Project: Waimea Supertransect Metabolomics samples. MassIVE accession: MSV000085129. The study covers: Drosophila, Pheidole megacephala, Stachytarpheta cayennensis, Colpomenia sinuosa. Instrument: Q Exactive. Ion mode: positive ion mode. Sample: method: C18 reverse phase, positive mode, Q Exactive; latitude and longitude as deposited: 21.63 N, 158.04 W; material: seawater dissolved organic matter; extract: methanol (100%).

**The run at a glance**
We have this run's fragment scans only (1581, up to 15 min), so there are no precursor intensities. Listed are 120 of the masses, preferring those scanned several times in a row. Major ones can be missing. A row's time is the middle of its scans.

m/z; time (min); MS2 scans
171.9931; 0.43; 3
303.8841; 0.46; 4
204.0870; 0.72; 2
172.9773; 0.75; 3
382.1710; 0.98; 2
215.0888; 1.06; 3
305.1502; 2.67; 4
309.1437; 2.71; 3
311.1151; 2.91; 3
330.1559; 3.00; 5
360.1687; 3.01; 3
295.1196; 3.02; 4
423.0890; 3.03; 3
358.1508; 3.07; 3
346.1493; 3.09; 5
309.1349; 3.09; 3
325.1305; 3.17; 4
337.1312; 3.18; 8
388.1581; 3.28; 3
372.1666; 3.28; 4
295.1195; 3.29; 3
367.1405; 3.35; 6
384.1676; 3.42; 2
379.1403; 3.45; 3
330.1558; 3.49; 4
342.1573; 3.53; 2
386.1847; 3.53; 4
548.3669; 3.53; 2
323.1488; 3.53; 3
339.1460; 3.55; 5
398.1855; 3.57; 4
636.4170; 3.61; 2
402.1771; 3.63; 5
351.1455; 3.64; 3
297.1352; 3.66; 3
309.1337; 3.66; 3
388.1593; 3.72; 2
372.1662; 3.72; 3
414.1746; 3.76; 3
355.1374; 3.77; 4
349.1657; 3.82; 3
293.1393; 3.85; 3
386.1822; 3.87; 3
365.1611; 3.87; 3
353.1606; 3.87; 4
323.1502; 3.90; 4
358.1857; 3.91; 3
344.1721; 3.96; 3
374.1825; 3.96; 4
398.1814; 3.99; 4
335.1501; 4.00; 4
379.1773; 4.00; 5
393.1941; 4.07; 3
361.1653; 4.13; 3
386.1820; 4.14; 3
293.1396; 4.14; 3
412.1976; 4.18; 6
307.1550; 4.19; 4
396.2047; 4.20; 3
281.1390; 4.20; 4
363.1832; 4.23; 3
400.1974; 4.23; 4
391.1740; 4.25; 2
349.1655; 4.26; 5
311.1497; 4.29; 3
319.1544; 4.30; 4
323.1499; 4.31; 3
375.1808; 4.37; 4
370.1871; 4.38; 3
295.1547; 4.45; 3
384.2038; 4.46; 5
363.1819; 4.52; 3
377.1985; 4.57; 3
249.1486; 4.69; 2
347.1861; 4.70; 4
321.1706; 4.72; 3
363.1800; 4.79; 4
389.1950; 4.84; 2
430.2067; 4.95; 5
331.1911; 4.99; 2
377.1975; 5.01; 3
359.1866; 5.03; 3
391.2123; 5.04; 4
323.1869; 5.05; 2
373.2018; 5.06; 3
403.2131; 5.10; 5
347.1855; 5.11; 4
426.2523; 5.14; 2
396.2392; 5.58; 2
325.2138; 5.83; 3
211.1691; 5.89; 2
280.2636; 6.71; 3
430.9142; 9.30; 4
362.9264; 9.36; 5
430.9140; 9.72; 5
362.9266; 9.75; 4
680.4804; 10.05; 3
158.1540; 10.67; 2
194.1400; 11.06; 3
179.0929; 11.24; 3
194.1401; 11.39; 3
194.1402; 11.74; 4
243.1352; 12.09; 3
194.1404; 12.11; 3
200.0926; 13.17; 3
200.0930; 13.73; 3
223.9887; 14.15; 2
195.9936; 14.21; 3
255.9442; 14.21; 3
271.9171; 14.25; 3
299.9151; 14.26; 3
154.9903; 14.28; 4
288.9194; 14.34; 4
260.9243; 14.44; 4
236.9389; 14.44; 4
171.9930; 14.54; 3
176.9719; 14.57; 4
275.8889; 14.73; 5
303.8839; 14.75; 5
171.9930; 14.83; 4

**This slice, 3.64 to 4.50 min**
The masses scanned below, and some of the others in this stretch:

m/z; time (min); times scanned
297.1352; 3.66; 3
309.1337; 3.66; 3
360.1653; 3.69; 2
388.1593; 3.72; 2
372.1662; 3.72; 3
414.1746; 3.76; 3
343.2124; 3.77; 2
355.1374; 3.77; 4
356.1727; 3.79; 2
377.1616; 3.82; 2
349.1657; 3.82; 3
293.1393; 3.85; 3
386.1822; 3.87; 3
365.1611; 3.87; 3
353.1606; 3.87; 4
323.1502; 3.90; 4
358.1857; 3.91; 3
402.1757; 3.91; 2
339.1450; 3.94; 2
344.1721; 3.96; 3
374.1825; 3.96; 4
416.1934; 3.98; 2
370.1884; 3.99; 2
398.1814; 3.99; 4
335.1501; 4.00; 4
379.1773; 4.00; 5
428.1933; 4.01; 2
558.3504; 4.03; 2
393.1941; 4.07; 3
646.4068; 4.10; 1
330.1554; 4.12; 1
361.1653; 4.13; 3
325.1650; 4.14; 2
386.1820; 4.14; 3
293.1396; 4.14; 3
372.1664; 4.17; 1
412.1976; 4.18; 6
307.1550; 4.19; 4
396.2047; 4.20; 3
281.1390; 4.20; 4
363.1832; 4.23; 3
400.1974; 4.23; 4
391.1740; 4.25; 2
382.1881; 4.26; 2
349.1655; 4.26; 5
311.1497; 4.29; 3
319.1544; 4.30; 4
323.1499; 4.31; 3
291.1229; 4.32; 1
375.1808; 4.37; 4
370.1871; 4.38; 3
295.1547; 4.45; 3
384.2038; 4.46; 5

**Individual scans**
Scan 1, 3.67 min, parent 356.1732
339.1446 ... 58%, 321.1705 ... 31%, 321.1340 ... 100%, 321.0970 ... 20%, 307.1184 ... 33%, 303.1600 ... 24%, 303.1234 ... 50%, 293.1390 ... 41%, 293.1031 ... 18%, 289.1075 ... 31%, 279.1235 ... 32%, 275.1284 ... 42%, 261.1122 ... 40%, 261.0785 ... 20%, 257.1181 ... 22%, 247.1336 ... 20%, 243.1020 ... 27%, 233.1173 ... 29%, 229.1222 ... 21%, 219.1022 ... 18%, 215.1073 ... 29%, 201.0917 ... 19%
Probably not a sample metabolite as such: calcium adduct ion, CaC13H32O8+.

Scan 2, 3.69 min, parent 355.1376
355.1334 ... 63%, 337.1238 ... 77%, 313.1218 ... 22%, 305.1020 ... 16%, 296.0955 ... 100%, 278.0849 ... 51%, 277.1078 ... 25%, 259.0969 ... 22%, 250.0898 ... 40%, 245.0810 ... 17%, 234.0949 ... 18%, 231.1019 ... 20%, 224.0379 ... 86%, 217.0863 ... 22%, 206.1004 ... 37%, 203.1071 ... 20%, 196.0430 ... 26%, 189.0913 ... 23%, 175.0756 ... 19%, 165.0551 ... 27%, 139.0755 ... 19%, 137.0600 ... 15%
Probably not a sample metabolite as such: calcium adduct ion, CaC15H27N2O3S+.

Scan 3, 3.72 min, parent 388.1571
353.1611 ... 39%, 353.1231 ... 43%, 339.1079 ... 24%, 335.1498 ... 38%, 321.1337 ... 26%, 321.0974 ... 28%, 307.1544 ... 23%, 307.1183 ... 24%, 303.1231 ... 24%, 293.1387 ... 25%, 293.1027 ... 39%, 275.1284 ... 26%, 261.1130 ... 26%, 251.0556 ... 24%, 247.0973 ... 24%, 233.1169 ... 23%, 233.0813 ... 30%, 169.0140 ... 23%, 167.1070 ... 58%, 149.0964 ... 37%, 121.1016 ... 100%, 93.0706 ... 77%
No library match. No confident formula. Low-mass fragments fit 121.1016 C9H13+, 93.0706 C7H9+.

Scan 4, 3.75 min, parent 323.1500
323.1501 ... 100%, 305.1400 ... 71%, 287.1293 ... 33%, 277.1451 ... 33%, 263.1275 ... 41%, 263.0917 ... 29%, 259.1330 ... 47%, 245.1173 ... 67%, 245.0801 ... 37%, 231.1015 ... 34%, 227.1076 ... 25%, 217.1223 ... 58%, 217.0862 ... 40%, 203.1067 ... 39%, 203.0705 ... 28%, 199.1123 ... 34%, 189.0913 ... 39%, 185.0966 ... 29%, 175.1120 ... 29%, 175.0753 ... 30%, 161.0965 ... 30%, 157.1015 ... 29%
Ion C17H23O6+, likely [M+H]+ of C17H22O6; structure open.
Peak formulas, by exact mass:
m/z 323.1501 precursor
m/z 305.1400 C17H21O5+ loss of H2O
m/z 287.1293 C17H19O4+ loss of 2 H2O
m/z 277.1451 C16H21O4+ loss of CH2O2
m/z 263.0917 C14H15O5+ loss of C3H8O
m/z 259.1330 C16H19O3+ loss of CH2O2 + H2O
m/z 245.1173 C15H17O3+ loss of C2H6O3
m/z 231.1015 C14H15O3+ loss of C3H8O3
m/z 227.1076 C15H15O2+
m/z 217.1223 C14H17O2+
m/z 217.0862 C13H13O3+
m/z 203.1067 C13H15O2+
m/z 203.0705 C12H11O3+
m/z 199.1123 C14H15O+
m/z 189.0913 C12H13O2+
m/z 185.0966 C13H13O+
m/z 175.1120 C12H15O+
m/z 175.0753 C11H11O2+
m/z 161.0965 C11H13O+
m/z 157.1015 C12H13+

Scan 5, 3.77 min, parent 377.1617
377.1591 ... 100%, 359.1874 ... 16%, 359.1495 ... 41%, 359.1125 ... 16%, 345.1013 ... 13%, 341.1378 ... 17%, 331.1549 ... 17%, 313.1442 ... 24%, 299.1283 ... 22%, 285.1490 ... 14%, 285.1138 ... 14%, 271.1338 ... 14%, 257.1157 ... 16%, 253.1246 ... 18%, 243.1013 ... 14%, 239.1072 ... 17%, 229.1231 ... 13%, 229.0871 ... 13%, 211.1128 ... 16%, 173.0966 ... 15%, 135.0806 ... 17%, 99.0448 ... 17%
Ion C20H25O7+, likely [M+H]+ of C20H24O7; structure open. A better scan would help confirm this.
Peak formulas, by exact mass:
m/z 377.1591 precursor
m/z 359.1495 C20H23O6+ loss of H2O
m/z 331.1549 C19H23O5+ loss of CH2O2
m/z 313.1442 C19H21O4+ loss of CH2O2 + H2O
m/z 299.1283 C18H19O4+ loss of C2H6O3
m/z 285.1490 C18H21O3+ loss of C2H4O4
m/z 285.1138 C17H17O4+ loss of C3H8O3
m/z 271.1338 C17H19O3+
m/z 253.1246 C17H17O2+
m/z 239.1072 C16H15O2+
m/z 229.1231 C15H17O2+
m/z 229.0871 C14H13O3+
m/z 211.1128 C15H15O+
m/z 173.0966 C12H13O+
m/z 135.0806 C9H11O+
m/z 99.0448 C5H7O2+
Structure candidates for C20H24O7 [M+H]+, most likely first:
34% Ailanthone, C=C1C(O)C2(O)OCC34C(CC5C(C)=CC(=O)C(O)C5(C)C23)OC(=O)CC14
3% CC1CC23OC(=O)C4C5(O)OC(C)(CC5C)C(=O)C5=CC2C(O)C1(C)OC543
63% other

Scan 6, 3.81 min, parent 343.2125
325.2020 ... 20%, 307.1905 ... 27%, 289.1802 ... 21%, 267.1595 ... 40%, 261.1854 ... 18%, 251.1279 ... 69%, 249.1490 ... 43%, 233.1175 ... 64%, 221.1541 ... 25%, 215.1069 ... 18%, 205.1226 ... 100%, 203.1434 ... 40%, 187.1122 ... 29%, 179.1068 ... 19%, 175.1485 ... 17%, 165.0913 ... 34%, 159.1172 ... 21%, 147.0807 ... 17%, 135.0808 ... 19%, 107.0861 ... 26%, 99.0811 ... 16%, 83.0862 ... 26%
Ion formula probably C18H31O6+.
Peak formulas, by exact mass:
m/z 325.2020 C18H29O5+ loss of H2O
m/z 307.1905 C18H27O4+ loss of 2 H2O
m/z 289.1802 C18H25O3+ loss of 3 H2O
m/z 267.1595 C15H23O4+ loss of C3H8O2
m/z 261.1854 C17H25O2+
m/z 249.1490 C15H21O3+
m/z 221.1541 C14H21O2+
m/z 187.1122 C13H15O+
m/z 179.1068 C11H15O2+
m/z 175.1485 C13H19+
m/z 165.0913 C10H13O2+
m/z 159.1172 C12H15+
m/z 147.0807 C10H11O+
m/z 135.0808 C9H11O+
m/z 107.0861 C8H11+
m/z 99.0811 C6H11O+
m/z 83.0862 C6H11+

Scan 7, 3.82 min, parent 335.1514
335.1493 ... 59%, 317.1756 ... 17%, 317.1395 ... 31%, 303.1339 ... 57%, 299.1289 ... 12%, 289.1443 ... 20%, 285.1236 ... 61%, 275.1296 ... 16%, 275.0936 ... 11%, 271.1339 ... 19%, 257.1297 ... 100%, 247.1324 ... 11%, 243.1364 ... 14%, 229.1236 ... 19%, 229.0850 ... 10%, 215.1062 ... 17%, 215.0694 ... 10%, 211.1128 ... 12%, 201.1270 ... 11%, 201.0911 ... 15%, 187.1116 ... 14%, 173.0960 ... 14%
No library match. No confident formula.

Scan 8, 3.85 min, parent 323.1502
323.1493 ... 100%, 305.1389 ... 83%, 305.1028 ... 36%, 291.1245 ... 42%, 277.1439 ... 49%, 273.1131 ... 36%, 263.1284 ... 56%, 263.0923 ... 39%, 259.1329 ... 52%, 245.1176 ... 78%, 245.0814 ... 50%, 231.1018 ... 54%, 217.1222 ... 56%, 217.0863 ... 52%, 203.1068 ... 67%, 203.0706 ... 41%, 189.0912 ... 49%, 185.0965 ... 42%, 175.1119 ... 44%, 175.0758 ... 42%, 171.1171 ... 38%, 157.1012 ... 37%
Ion C17H23O6+, likely [M+H]+ of C17H22O6; structure open.
Peak formulas, by exact mass:
m/z 323.1493 precursor
m/z 305.1389 C17H21O5+ loss of H2O
m/z 291.1245 C16H19O5+ loss of CH4O
m/z 277.1439 C16H21O4+ loss of CH2O2
m/z 273.1131 C16H17O4+
m/z 263.1284 C15H19O4+ loss of C2H4O2
m/z 263.0923 C14H15O5+ loss of C3H8O
m/z 259.1329 C16H19O3+ loss of CH2O2 + H2O
m/z 245.1176 C15H17O3+ loss of C2H6O3
m/z 245.0814 C14H13O4+
m/z 231.1018 C14H15O3+ loss of C3H8O3
m/z 217.0863 C13H13O3+
m/z 203.1068 C13H15O2+
m/z 203.0706 C12H11O3+
m/z 189.0912 C12H13O2+
m/z 185.0965 C13H13O+
m/z 175.1119 C12H15O+
m/z 175.0758 C11H11O2+
m/z 171.1171 C13H15+
m/z 157.1012 C12H13+

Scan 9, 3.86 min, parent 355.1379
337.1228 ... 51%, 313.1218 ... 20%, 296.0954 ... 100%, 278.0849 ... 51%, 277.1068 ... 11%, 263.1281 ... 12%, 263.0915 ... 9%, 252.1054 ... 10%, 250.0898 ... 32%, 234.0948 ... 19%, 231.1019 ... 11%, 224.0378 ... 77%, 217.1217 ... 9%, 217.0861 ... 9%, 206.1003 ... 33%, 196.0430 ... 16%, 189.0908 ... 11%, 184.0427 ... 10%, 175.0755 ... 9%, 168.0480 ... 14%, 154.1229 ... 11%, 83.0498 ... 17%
Probably not a sample metabolite as such: calcium adduct ion, CaC15H27N2O3S+.

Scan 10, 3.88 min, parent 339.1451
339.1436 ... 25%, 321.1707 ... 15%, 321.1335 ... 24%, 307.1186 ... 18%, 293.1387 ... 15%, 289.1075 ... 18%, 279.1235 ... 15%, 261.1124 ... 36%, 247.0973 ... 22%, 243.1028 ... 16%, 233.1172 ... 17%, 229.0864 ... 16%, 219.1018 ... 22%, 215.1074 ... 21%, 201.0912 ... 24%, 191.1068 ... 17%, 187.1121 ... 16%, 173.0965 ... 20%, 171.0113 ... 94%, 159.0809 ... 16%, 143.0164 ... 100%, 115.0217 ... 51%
Probably not a sample metabolite as such: calcium adduct ion, CaC11H27N2O7+.

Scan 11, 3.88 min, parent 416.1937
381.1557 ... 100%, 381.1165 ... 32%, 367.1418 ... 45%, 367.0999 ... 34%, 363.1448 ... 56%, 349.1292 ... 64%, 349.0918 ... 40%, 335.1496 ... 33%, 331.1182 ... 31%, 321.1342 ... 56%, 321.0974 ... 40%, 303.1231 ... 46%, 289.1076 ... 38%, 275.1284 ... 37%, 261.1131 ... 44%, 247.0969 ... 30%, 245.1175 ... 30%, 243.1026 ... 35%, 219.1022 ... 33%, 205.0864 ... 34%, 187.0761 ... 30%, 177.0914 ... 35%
Probably not a sample metabolite as such: calcium adduct ion, CaC16H35NO7Na+.

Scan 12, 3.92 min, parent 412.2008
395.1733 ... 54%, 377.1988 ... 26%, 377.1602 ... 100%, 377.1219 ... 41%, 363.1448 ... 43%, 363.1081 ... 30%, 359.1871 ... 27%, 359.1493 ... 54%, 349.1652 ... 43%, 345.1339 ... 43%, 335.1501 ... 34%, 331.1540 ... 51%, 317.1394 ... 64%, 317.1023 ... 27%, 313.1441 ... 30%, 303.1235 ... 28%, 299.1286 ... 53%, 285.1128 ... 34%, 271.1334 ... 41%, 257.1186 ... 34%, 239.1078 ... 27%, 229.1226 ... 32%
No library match. No confident formula.

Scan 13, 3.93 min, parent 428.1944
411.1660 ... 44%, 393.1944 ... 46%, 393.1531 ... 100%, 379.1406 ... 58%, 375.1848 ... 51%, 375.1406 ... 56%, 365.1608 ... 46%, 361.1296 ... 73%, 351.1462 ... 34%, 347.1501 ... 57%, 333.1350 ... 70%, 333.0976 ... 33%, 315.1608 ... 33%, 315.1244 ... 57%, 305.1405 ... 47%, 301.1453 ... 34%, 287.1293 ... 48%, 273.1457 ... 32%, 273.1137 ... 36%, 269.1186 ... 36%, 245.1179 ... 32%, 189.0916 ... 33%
Ion C20H30NO9+, likely [M+NH4]+ of C20H26O9; structure open.
Peak formulas, by exact mass:
m/z 411.1660 C20H27O9+ loss of NH3
m/z 379.1406 C19H23O8+
m/z 365.1608 C19H25O7+ loss of CH5NO2
m/z 361.1296 C19H21O7+
m/z 351.1462 C18H23O7+ loss of C2H7NO2
m/z 347.1501 C19H23O6+
m/z 333.1350 C18H21O6+
m/z 333.0976 C17H17O7+
m/z 315.1608 C19H23O4+
m/z 315.1244 C18H19O5+
m/z 305.1405 C17H21O5+
m/z 301.1453 C18H21O4+
m/z 287.1293 C17H19O4+
m/z 269.1186 C17H17O3+
m/z 245.1179 C15H17O3+
m/z 189.0916 C12H13O2+

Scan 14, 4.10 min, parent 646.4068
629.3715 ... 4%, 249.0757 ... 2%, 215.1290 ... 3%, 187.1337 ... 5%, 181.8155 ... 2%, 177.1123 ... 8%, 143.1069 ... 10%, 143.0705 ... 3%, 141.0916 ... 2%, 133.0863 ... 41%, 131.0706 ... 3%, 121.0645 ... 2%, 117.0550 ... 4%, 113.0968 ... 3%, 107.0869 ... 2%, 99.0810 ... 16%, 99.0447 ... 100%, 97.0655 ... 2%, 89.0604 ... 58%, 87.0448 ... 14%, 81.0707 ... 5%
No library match. Ranked ion formulas (unconfirmed): C35H56N3O8+ 0.38. Low-mass fragments fit 99.0810 C6H11O+, 99.0447 C5H7O2+, 89.0604 C4H9O2+, 87.0448 C4H7O2+, 81.0707 C6H9+. Possible markers: 89.0604 (polyethylene glycol unit).

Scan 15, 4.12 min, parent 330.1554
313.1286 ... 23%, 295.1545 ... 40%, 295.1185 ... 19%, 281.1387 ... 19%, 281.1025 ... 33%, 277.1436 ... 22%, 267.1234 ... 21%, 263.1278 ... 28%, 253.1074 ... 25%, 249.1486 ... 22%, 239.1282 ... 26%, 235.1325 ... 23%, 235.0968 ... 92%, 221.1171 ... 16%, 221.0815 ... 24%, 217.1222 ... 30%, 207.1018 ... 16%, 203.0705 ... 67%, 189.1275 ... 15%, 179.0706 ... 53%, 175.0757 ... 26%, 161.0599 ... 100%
Probably not a sample metabolite as such: calcium adduct ion, CaC10H27N4O4Na+.

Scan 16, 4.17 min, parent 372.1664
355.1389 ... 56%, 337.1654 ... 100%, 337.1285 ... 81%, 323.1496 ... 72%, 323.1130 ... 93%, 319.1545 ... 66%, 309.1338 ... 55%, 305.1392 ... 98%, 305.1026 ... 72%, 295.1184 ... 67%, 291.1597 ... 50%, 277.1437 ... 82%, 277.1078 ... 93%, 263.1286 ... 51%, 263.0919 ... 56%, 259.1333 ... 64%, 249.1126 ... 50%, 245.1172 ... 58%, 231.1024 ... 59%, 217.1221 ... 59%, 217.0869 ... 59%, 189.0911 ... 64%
Ion C17H26NO8+, likely [M+NH4]+ of C17H22O8; structure open.
Peak formulas, by exact mass:
m/z 355.1389 C17H23O8+ loss of NH3
m/z 337.1285 C17H21O7+ loss of H2O + NH3
m/z 323.1130 C16H19O7+
m/z 309.1338 C16H21O6+ loss of CH5NO2
m/z 305.1026 C16H17O6+
m/z 295.1184 C15H19O6+ loss of C2H7NO2
m/z 277.1437 C16H21O4+ loss of CH5NO4
m/z 277.1078 C15H17O5+
m/z 263.1286 C15H19O4+
m/z 263.0919 C14H15O5+
m/z 259.1333 C16H19O3+
m/z 249.1126 C14H17O4+
m/z 245.1172 C15H17O3+
m/z 231.1024 C14H15O3+
m/z 189.0911 C12H13O2+

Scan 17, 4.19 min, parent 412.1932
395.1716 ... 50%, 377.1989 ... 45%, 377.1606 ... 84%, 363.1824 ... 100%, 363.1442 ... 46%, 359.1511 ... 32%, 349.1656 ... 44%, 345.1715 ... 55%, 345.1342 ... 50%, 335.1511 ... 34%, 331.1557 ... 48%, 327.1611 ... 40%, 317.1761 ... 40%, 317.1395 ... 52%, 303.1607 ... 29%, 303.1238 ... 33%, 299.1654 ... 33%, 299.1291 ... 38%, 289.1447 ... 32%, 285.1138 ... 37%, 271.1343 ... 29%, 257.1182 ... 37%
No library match. No confident formula.

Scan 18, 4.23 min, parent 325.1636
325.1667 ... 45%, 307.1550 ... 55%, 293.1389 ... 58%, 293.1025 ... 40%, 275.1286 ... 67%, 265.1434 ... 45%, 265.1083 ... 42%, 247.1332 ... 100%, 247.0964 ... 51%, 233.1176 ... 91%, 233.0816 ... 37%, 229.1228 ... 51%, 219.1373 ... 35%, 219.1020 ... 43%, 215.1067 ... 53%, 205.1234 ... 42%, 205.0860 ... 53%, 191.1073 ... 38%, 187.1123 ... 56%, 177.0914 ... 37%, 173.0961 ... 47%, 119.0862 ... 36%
Ion C17H25O6+, likely [M+H]+ of C17H24O6; structure open.
Peak formulas, by exact mass:
m/z 325.1667 precursor
m/z 307.1550 C17H23O5+ loss of H2O
m/z 293.1389 C16H21O5+ loss of CH4O
m/z 275.1286 C16H19O4+
m/z 265.1434 C15H21O4+ loss of C2H4O2
m/z 265.1083 C14H17O5+ loss of C3H8O
m/z 247.1332 C15H19O3+ loss of C2H6O3
m/z 247.0964 C14H15O4+
m/z 233.1176 C14H17O3+ loss of C3H8O3
m/z 229.1228 C15H17O2+
m/z 219.1020 C13H15O3+
m/z 215.1067 C14H15O2+
m/z 205.1234 C13H17O2+
m/z 205.0860 C12H13O3+
m/z 191.1073 C12H15O2+
m/z 187.1123 C13H15O+
m/z 177.0914 C11H13O2+
m/z 173.0961 C12H13O+
m/z 119.0862 C9H11+

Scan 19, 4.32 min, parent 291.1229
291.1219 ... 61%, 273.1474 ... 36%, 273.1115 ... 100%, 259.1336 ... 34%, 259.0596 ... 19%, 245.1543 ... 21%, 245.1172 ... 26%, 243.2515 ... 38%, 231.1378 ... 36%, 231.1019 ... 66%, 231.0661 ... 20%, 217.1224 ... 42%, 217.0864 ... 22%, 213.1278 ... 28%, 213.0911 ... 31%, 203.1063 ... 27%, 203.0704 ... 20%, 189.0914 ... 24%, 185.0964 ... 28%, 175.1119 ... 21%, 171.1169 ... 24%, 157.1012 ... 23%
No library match. No confident formula. Mass differences fit C2H4O2 to 231.1019, C2H2O3 to 217.1224. Low-mass fragments fit 171.1169 C13H15+, 157.1012 C12H13+.

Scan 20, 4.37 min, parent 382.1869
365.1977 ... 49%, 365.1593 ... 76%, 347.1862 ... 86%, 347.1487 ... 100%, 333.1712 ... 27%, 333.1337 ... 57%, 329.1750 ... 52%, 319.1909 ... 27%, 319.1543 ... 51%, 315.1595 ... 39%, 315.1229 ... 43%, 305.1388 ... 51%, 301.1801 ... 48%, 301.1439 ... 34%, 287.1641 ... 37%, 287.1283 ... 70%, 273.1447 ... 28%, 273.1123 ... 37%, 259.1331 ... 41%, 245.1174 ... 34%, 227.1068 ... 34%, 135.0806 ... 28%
Ion C19H28NO7+, likely [M+NH4]+ of C19H24O7; structure open.
Peak formulas, by exact mass:
m/z 333.1337 C18H21O6+
m/z 319.1543 C18H23O5+ loss of CH5NO2
m/z 315.1229 C18H19O5+
m/z 305.1388 C17H21O5+ loss of C2H7NO2
m/z 301.1439 C18H21O4+
m/z 287.1283 C17H19O4+
m/z 273.1123 C16H17O4+
m/z 259.1331 C16H19O3+
m/z 245.1174 C15H17O3+
m/z 135.0806 C9H11O+

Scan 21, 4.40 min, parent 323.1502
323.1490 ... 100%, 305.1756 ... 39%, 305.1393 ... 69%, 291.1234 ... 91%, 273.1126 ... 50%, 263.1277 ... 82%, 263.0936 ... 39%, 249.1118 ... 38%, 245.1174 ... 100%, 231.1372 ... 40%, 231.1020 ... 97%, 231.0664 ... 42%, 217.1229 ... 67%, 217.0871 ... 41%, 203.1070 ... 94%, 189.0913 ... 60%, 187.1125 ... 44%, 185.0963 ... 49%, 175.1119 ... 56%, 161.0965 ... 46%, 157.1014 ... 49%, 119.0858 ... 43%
Ion C17H23O6+, likely [M+H]+ of C17H22O6; structure open.
Peak formulas, by exact mass:
m/z 323.1490 precursor
m/z 305.1393 C17H21O5+ loss of H2O
m/z 291.1234 C16H19O5+ loss of CH4O
m/z 273.1126 C16H17O4+
m/z 263.1277 C15H19O4+ loss of C2H4O2
m/z 263.0936 C14H15O5+ loss of C3H8O
m/z 245.1174 C15H17O3+ loss of C2H6O3
m/z 231.1020 C14H15O3+ loss of C3H8O3
m/z 217.1229 C14H17O2+
m/z 217.0871 C13H13O3+
m/z 203.1070 C13H15O2+
m/z 189.0913 C12H13O2+
m/z 187.1125 C13H15O+
m/z 185.0963 C13H13O+
m/z 175.1119 C12H15O+
m/z 161.0965 C11H13O+
m/z 157.1014 C12H13+
m/z 119.0858 C9H11+

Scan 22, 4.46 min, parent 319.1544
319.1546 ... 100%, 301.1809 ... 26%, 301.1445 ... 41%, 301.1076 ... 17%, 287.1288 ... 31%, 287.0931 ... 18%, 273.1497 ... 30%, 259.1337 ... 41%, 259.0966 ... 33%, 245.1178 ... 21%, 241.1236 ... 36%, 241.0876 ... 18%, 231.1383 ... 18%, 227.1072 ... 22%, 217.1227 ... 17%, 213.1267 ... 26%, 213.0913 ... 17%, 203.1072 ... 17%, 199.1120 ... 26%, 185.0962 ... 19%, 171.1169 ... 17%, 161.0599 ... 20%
Ion formula C18H23O5+; adduct and structure open.
Peak formulas, by exact mass:
m/z 319.1546 precursor
m/z 301.1445 C18H21O4+ loss of H2O
m/z 287.1288 C17H19O4+ loss of CH4O
m/z 273.1497 C17H21O3+ loss of CH2O2
m/z 259.1337 C16H19O3+ loss of C2H4O2
m/z 259.0966 C15H15O4+ loss of C3H8O
m/z 245.1178 C15H17O3+ loss of C3H6O2
m/z 241.1236 C16H17O2+ loss of C2H6O3
m/z 241.0876 C15H13O3+
m/z 231.1383 C15H19O2+ loss of C3H4O3
m/z 227.1072 C15H15O2+ loss of C3H8O3
m/z 217.1227 C14H17O2+
m/z 213.0913 C14H13O2+
m/z 203.1072 C13H15O2+
m/z 199.1120 C14H15O+
m/z 185.0962 C13H13O+
m/z 171.1169 C13H15+
m/z 161.0599 C10H9O2+

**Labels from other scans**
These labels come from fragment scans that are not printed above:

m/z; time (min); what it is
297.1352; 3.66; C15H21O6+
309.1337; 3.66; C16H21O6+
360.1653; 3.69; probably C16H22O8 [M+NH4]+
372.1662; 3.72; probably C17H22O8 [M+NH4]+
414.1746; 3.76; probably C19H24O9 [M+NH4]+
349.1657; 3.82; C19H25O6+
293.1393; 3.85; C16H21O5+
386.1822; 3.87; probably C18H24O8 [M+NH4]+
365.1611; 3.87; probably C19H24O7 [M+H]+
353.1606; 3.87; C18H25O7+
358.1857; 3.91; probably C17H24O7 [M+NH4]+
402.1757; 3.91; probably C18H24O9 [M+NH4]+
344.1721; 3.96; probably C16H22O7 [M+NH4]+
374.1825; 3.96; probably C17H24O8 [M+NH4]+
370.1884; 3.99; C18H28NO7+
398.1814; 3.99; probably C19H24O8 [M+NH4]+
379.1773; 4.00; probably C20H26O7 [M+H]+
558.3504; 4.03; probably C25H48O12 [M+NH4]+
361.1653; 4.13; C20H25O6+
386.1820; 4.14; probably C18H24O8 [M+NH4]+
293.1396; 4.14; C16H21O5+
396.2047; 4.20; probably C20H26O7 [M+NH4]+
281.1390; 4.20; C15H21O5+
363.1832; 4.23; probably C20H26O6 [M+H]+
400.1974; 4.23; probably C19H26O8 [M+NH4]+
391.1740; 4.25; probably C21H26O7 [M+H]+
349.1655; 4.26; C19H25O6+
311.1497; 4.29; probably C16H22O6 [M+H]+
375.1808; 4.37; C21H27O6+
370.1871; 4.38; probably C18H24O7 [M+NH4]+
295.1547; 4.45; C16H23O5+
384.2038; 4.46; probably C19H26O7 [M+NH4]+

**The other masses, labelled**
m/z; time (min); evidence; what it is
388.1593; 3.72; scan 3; unknown
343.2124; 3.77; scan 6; tentatively C18H31O6+
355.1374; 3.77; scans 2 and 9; probably a calcium adduct ion
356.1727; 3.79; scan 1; probably a calcium adduct ion
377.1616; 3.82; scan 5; probably C20H24O7 [M+H]+
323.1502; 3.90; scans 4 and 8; probably C17H22O6 [M+H]+
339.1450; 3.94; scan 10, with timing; probably [M+H-H2O]+ of the molecule that gives 374.1825 (C17H24O8)
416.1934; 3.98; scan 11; probably a calcium adduct ion
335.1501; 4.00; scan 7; unknown
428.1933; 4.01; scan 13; probably C20H26O9 [M+NH4]+
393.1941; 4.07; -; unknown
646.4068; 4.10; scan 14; unknown
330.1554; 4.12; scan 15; probably a calcium adduct ion
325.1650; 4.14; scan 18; probably C17H24O6 [M+H]+
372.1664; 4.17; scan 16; probably C17H22O8 [M+NH4]+
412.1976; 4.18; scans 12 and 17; unknown
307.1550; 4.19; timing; probably [M+H-H2O]+ of the molecule that gives 325.1650 (C17H24O6)
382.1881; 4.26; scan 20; probably C19H24O7 [M+NH4]+
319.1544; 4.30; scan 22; C18H23O5+
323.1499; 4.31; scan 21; probably C17H22O6 [M+H]+
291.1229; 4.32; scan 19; unknown

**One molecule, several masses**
- At 3.96 min, 2 masses probably come from one molecule, C17H24O8: 374.1825 [M+NH4]+ and 339.1450 [M+H-H2O]+.
- At 4.14 min, 2 masses probably come from one molecule, C17H24O6: 325.1650 [M+H]+ and 307.1550 [M+H-H2O]+.